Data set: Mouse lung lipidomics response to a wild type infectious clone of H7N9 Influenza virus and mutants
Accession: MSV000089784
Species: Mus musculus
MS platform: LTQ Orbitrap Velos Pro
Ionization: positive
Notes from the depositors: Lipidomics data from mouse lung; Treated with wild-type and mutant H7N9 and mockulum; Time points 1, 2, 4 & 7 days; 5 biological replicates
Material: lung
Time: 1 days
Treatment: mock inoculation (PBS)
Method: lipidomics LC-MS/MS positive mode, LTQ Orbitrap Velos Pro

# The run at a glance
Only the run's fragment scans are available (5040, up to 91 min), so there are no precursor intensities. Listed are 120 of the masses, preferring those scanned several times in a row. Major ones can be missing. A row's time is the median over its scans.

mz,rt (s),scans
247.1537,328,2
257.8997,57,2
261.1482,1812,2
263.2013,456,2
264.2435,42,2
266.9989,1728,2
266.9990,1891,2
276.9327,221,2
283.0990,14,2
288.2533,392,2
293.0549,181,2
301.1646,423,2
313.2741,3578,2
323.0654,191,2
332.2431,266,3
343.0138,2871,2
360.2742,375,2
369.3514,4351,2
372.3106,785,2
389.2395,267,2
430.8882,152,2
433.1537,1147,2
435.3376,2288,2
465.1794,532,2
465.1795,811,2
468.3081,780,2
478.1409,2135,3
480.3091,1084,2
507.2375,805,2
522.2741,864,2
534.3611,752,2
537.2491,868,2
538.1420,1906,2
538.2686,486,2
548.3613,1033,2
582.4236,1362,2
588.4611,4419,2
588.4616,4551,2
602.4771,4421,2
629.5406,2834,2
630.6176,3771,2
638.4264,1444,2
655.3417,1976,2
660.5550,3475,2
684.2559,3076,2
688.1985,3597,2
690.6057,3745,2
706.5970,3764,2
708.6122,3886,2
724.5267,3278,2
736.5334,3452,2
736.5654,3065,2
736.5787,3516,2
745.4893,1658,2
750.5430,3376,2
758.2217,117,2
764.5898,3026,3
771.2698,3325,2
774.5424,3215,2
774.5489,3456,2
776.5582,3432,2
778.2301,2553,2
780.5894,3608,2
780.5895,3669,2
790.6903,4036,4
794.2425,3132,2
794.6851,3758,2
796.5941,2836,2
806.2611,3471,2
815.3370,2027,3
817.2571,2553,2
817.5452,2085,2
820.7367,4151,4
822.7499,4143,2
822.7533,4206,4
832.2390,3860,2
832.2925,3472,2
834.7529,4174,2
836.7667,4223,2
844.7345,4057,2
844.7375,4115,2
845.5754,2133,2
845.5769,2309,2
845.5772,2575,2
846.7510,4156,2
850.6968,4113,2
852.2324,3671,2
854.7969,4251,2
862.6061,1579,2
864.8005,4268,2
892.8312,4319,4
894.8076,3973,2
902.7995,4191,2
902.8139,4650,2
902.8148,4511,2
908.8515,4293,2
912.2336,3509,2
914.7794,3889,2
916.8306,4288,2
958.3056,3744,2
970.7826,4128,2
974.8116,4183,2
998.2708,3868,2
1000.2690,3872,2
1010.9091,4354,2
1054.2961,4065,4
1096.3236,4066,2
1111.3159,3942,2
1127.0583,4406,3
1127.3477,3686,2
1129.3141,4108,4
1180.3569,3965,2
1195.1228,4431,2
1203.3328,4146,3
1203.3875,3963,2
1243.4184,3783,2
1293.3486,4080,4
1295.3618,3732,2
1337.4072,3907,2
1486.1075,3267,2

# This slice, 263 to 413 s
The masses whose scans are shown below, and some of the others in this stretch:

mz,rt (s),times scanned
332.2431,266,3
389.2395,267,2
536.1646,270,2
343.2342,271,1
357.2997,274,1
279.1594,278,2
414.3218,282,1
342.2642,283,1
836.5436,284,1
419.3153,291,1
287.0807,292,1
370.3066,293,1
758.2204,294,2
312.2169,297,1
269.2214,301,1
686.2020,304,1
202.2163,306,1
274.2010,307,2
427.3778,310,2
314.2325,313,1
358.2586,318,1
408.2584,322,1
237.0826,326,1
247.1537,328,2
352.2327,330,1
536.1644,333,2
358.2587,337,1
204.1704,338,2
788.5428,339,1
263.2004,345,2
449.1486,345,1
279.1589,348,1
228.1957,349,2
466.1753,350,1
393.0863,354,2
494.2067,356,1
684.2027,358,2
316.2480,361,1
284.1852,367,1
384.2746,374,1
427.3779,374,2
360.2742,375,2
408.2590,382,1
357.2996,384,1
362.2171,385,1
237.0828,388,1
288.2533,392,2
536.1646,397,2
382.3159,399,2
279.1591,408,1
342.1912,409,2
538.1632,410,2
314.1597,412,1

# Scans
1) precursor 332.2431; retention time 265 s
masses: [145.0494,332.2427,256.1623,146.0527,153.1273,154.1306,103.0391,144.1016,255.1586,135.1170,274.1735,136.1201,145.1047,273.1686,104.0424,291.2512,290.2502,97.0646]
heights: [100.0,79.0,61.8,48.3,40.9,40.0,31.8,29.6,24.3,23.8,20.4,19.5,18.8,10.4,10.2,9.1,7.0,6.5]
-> A weak lead: CAR 10:0;O, C17H33NO5, [M+H]+.
Peak formulas, by exact mass:
m/z 332.2427 C17H34NO5+ precursor
m/z 273.1686 C14H25O5+ (loss of C3H9N)
m/z 255.1586 C14H23O4+
m/z 153.1273 C10H17O+
m/z 145.0494 C6H9O4+
m/z 144.1016 C7H14NO2+
m/z 135.1170 C10H15+
m/z 103.0391 C4H7O3+
m/z 97.0646 C6H9O+

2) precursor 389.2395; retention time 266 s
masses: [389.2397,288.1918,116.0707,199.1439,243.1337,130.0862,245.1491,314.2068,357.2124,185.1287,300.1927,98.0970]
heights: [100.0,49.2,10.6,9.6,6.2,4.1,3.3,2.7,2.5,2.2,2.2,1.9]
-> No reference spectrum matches. Tentative formulas, best first: C17H33N4O6+ 0.09. Low-mass fragments fit 130.0862 C6H12NO2+, 116.0707 C5H10NO2+.

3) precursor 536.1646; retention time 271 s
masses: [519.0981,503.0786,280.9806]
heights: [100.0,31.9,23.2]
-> Reads as siloxane background ion. A better scan would help confirm this.

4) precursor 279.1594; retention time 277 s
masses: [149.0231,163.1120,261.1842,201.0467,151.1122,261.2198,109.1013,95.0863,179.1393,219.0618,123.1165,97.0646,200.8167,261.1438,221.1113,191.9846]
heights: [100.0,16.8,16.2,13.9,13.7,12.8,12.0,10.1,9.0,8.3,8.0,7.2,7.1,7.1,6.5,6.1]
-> Ion C16H23O4+, likely [M+H]+ of C16H22O4; structure open.
Peak formulas, by exact mass:
m/z 163.1120 C11H15O+
m/z 151.1122 C10H15O+
m/z 149.0231 C8H5O3+
m/z 123.1165 C9H15+
m/z 109.1013 C8H13+
m/z 97.0646 C6H9O+
m/z 95.0863 C7H11+
Possible structures for C16H22O4 [M+H]+ (probability):
Dibutyl phthalate, CCCCOC(=O)c1ccccc1C(=O)OCCCC: 10%
Diisobutyl phthalate, CC(C)COC(=O)c1ccccc1C(=O)OCC(C)C: 3%
something else: 87%

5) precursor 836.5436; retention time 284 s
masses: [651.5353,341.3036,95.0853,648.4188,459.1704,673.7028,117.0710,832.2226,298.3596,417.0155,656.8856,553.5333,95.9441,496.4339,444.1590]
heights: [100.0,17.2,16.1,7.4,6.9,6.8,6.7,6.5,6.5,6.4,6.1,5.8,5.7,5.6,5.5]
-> [M+H]+ of PS 40:6, C46H78NO10P (rule-based lipid annotation).
Peak formulas, by exact mass:
m/z 651.5353 C43H71O4+
m/z 553.5333 C39H69O+
m/z 459.1704 C28H28O4P+
m/z 95.0853 C7H11+

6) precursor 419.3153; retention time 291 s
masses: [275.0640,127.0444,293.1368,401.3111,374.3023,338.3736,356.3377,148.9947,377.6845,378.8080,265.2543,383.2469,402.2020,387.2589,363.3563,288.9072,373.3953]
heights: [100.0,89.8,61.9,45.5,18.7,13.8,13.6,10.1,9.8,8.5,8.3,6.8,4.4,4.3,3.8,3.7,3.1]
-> Tentative composition C26H43O4+. A better scan would help confirm this. Some main peaks are unassigned, so the spectrum may be mixed.

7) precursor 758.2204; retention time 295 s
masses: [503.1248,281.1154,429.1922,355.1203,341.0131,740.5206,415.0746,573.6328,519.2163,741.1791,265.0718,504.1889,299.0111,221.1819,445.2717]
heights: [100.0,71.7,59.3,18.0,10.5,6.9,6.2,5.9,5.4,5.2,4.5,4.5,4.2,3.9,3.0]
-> Reads as siloxane background ion. A better scan would help confirm this.

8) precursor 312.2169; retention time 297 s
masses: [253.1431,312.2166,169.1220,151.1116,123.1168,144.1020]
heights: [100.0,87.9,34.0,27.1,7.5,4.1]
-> The ion is C17H30NO4+.
Peak formulas, by exact mass:
m/z 312.2166 C17H30NO4+ precursor
m/z 253.1431 C14H21O4+ (loss of C3H9N)
m/z 169.1220 C10H17O2+
m/z 151.1116 C10H15O+
m/z 144.1020 C7H14NO2+
m/z 123.1168 C9H15+

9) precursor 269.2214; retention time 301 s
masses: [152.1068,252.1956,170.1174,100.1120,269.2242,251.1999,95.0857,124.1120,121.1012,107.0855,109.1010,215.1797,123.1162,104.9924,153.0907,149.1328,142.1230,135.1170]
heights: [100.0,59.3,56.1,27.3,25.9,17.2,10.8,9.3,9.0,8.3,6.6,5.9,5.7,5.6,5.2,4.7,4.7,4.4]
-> Level 4: C15H29N2O2+.
Peak formulas, by exact mass:
m/z 269.2242 C15H29N2O2+ precursor
m/z 252.1956 C15H26NO2+ (loss of NH3)
m/z 170.1174 C9H16NO2+ (loss of C6H13N)
m/z 153.0907 C9H13O2+
m/z 152.1068 C9H14NO+
m/z 149.1328 C11H17+
m/z 142.1230 C8H16NO+
m/z 135.1170 C10H15+
m/z 124.1120 C8H14N+
m/z 123.1162 C9H15+
m/z 121.1012 C9H13+
m/z 109.1010 C8H13+
m/z 107.0855 C8H11+
m/z 100.1120 C6H14N+
m/z 95.0857 C7H11+

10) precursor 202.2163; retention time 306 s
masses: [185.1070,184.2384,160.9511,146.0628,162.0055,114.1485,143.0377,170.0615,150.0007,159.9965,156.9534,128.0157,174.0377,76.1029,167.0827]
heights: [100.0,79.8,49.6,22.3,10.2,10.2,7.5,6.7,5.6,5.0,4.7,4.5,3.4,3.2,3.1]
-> Tentative composition C12H28NO+. Some main peaks are unassigned, so the spectrum may be mixed.

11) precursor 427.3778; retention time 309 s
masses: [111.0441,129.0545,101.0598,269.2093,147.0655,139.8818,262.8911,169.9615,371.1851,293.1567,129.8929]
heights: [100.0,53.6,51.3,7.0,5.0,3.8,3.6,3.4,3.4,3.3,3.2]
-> Ion C26H51O4+, likely [M+H]+ of C26H50O4; structure open.
Peak formulas, by exact mass:
m/z 147.0655 C6H11O4+
m/z 129.0545 C6H9O3+
m/z 111.0441 C6H7O2+
m/z 101.0598 C5H9O2+
Possible structures for C26H50O4 [M+H]+ (probability):
bis(8-methylnonyl) hexanedioate, CC(C)CCCCCCCOC(=O)CCCCC(=O)OCCCCCCCC(C)C: 21%
didecyl hexanedioate, CCCCCCCCCCOC(=O)CCCCC(=O)OCCCCCCCCCC: 8%
bis(5-methyl-2-propan-2-ylhexyl) hexanedioate, CC(C)CCC(COC(=O)CCCCC(=O)OCC(CCC(C)C)C(C)C)C(C)C: 3%
something else: 68%

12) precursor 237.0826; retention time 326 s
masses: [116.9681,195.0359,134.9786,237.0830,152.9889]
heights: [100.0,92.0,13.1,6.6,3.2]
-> Reads as inorganic or metal-containing ion.

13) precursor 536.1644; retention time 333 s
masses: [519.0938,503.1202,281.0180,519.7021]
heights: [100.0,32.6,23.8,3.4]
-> Reads as siloxane background ion. A better scan would help confirm this.

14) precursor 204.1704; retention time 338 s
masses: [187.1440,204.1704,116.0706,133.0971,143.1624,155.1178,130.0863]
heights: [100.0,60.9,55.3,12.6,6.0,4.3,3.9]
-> The ion is C9H22N3O2+.
Peak formulas, by exact mass:
m/z 204.1704 C9H22N3O2+ precursor
m/z 187.1440 C9H19N2O2+ (loss of NH3)
m/z 155.1178 C8H15N2O+
m/z 133.0971 C5H13N2O2+ (loss of C4H9N)
m/z 116.0706 C5H10NO2+ (loss of C4H12N2)
Possible structures for C9H21N3O2 [M+H]+ (probability):
methyl N-[3-(4-aminobutylamino)propyl]carbamate, COC(=O)NCCCNCCCCN: 10%
NCCCNCCCCNC(=O)CO (in silico): 3%
methyl N-[4-(3-aminopropylamino)butyl]carbamate, COC(=O)NCCCCNCCCN (in silico): 3%
something else: 84%

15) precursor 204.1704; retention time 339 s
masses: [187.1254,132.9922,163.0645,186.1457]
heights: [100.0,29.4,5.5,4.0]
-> The ion is C9H22N3O2+. A better scan would help confirm this. Some main peaks are unassigned, so the spectrum may be mixed.

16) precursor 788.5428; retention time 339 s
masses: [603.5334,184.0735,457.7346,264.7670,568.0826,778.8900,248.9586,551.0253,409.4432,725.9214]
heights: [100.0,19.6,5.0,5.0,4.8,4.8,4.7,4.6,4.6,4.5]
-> Level 3: PS 36:2 | C42H78NO10P | [M+H]+.
Peak formulas, by exact mass:
m/z 603.5334 C39H71O4+

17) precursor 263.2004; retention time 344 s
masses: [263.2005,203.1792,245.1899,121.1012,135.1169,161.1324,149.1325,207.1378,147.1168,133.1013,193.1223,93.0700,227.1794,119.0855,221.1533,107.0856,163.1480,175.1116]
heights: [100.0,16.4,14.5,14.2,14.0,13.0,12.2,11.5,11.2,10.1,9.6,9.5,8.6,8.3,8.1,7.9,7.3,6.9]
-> The ion is C17H27O2+.
Peak formulas, by exact mass:
m/z 263.2005 C17H27O2+ precursor
m/z 245.1899 C17H25O+ (loss of H2O)
m/z 227.1794 C17H23+ (loss of 2 H2O)
m/z 221.1533 C14H21O2+ (loss of C3H6)
m/z 207.1378 C13H19O2+ (loss of C4H8)
m/z 203.1792 C15H23+ (loss of C2H4O2)
m/z 193.1223 C12H17O2+ (loss of C5H10)
m/z 175.1116 C12H15O+ (loss of C5H12O)
m/z 163.1480 C12H19+
m/z 161.1324 C12H17+
m/z 149.1325 C11H17+
m/z 147.1168 C11H15+
m/z 135.1169 C10H15+
m/z 133.1013 C10H13+
m/z 121.1012 C9H13+
m/z 119.0855 C9H11+
m/z 107.0856 C8H11+
m/z 93.0700 C7H9+

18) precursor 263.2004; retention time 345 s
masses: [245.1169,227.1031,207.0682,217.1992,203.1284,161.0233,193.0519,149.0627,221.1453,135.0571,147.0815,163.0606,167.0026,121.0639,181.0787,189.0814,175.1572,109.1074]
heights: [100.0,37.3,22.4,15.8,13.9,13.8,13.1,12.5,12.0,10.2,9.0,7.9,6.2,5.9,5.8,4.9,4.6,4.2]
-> The ion is C17H27O2+. A better scan would help confirm this. Some main peaks are unassigned, so the spectrum may be mixed.

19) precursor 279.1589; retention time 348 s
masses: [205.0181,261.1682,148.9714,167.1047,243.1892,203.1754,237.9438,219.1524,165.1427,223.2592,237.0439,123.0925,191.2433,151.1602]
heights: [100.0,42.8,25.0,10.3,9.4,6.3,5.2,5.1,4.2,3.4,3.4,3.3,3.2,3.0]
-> Tentative composition C16H23O4+. A better scan would help confirm this. Some main peaks are unassigned, so the spectrum may be mixed.

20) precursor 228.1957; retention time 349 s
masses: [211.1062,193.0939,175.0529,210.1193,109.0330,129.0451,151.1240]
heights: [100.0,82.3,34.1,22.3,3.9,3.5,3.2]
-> Tentative composition C13H26NO2+. Some main peaks are unassigned, so the spectrum may be mixed.

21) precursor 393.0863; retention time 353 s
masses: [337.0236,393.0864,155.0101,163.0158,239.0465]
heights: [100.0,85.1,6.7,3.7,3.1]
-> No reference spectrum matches. Tentative formulas, best first: C15H23O8P2+ 0.14. Neutral losses: C4H8 to 337.0236.

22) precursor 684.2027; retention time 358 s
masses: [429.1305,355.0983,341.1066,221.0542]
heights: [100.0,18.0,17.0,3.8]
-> Reads as siloxane background ion. A better scan would help confirm this.

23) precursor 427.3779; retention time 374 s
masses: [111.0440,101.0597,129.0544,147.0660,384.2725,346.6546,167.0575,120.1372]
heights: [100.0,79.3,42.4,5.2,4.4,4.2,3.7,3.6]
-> Ion C26H51O4+, likely [M+H]+ of C26H50O4; structure open. Class: Fatty Acyls.
Peak formulas, by exact mass:
m/z 147.0660 C6H11O4+
m/z 129.0544 C6H9O3+
m/z 111.0440 C6H7O2+
m/z 101.0597 C5H9O2+
Possible structures for C26H50O4 [M+H]+ (probability):
bis(8-methylnonyl) hexanedioate, CC(C)CCCCCCCOC(=O)CCCCC(=O)OCCCCCCCC(C)C: 21%
didecyl hexanedioate, CCCCCCCCCCOC(=O)CCCCC(=O)OCCCCCCCCCC: 8%
bis(5-methyl-2-propan-2-ylhexyl) hexanedioate, CC(C)CCC(COC(=O)CCCCC(=O)OCC(CCC(C)C)C(C)C)C(C)C: 3%
something else: 68%

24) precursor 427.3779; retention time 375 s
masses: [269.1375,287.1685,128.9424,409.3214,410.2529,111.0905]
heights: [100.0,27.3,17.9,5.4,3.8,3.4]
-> The ion is C26H51O4+. A better scan would help confirm this. Some main peaks are unassigned, so the spectrum may be mixed.

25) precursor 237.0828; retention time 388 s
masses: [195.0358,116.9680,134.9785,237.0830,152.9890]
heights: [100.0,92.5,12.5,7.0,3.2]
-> Reads as inorganic or metal-containing ion.

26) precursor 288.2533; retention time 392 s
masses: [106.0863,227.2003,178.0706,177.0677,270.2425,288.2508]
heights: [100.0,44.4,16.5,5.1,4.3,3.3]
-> [M+H]+ of C16H33NO3; probably Lauryl diethanolamide, CCCCCCCCCCCC(=O)N(CCO)CCO or a near isomer. Class: Fatty Acyls.
Peak formulas, by exact mass:
m/z 288.2508 C16H34NO3+ precursor
m/z 270.2425 C16H32NO2+ (loss of H2O)
m/z 227.2003 C14H27O2+ (loss of C2H7NO)
m/z 106.0863 C4H12NO2+
Possible structures for C16H33NO3 [M+H]+ (probability):
Lauryl diethanolamide, CCCCCCCCCCCC(=O)N(CCO)CCO: 43%
something else: 57%

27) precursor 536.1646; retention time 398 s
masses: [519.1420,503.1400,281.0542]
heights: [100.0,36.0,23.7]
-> Reads as siloxane background ion. A better scan would help confirm this.

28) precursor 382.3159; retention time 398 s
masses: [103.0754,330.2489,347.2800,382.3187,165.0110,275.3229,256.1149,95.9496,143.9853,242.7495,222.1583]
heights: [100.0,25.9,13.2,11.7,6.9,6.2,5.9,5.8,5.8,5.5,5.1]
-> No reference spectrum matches. Formula: undetermined. Neutral losses: H2O + NH3 to 347.2800. Low-mass fragments fit 103.0754 C5H11O2+.

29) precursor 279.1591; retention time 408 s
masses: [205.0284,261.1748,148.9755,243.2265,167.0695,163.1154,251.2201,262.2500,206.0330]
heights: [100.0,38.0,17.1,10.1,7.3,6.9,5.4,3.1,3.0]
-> Tentative composition C16H23O4+. A better scan would help confirm this. Some main peaks are unassigned, so the spectrum may be mixed.

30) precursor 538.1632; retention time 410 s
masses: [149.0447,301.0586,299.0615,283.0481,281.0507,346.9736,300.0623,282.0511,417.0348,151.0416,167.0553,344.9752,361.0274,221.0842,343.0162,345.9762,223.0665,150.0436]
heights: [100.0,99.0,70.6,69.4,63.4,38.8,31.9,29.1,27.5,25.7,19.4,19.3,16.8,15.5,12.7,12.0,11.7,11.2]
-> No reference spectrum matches. Formula: undetermined. Low-mass fragments fit 149.0447 C5H9O5+.

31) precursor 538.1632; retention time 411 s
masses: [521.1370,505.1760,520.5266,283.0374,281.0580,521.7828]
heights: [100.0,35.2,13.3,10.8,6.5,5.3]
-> The ion is best explained as C17H29N7O11P+.
Peak formulas, by exact mass:
m/z 521.1370 C17H26N6O11P+ (loss of NH3)

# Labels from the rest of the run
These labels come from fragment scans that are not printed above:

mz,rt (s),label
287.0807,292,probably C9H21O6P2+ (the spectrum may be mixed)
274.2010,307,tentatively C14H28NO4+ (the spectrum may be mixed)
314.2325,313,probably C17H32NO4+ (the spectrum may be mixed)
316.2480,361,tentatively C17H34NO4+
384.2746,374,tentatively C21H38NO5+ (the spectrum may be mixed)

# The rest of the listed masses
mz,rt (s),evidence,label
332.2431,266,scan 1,"tentatively CAR 10:0;O, C17H33NO5 [M+H]+"
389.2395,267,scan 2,unknown
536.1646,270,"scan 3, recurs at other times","probably a siloxane background ion (perhaps background, or a peak's tail)"
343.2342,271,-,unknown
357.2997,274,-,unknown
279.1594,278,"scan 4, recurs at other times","probably C16H22O4 [M+H]+ (perhaps background, or a peak's tail)"
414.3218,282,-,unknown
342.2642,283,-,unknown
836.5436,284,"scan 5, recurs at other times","PS 40:6, C46H78NO10P [M+H]+ (perhaps background, or a peak's tail)"
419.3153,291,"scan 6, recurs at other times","tentatively C26H43O4+ (the spectrum may be mixed) (perhaps background, or a peak's tail)"
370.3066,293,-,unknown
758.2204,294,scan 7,probably a siloxane background ion
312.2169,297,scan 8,C17H30NO4+
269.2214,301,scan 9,C15H29N2O2+
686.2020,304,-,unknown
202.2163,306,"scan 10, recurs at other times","tentatively C12H28NO+ (the spectrum may be mixed) (perhaps background, or a peak's tail)"
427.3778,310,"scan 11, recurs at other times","probably C26H50O4 [M+H]+ (perhaps background, or a peak's tail)"
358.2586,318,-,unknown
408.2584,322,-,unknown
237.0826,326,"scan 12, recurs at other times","probably an inorganic or metal-containing ion (perhaps background, or a peak's tail)"
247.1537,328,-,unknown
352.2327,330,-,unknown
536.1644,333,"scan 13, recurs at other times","probably a siloxane background ion (perhaps background, or a peak's tail)"
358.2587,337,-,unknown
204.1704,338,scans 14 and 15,C9H22N3O2+
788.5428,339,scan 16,"PS 36:2, C42H78NO10P [M+H]+"
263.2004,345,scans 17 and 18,C17H27O2+
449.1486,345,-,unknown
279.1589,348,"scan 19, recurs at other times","tentatively C16H23O4+ (the spectrum may be mixed) (perhaps background, or a peak's tail)"
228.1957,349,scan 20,tentatively C13H26NO2+ (the spectrum may be mixed)
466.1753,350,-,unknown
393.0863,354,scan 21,unknown
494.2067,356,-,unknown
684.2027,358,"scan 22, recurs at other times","probably a siloxane background ion (perhaps background, or a peak's tail)"
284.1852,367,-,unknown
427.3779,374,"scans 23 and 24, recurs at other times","probably C26H50O4 [M+H]+ (perhaps background, or a peak's tail)"
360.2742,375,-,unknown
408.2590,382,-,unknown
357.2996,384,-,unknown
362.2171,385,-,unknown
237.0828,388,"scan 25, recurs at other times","probably an inorganic or metal-containing ion (perhaps background, or a peak's tail)"
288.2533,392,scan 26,"likely Lauryl diethanolamide or an isomer, C16H33NO3 [M+H]+, usually a lab contaminant"
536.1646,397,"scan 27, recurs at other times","probably a siloxane background ion (perhaps background, or a peak's tail)"
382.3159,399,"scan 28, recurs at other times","unknown (perhaps background, or a peak's tail)"
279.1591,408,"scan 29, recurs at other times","tentatively C16H23O4+ (the spectrum may be mixed) (perhaps background, or a peak's tail)"
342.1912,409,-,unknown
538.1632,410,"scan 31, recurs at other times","C17H29N7O11P+ (perhaps background, or a peak's tail)"
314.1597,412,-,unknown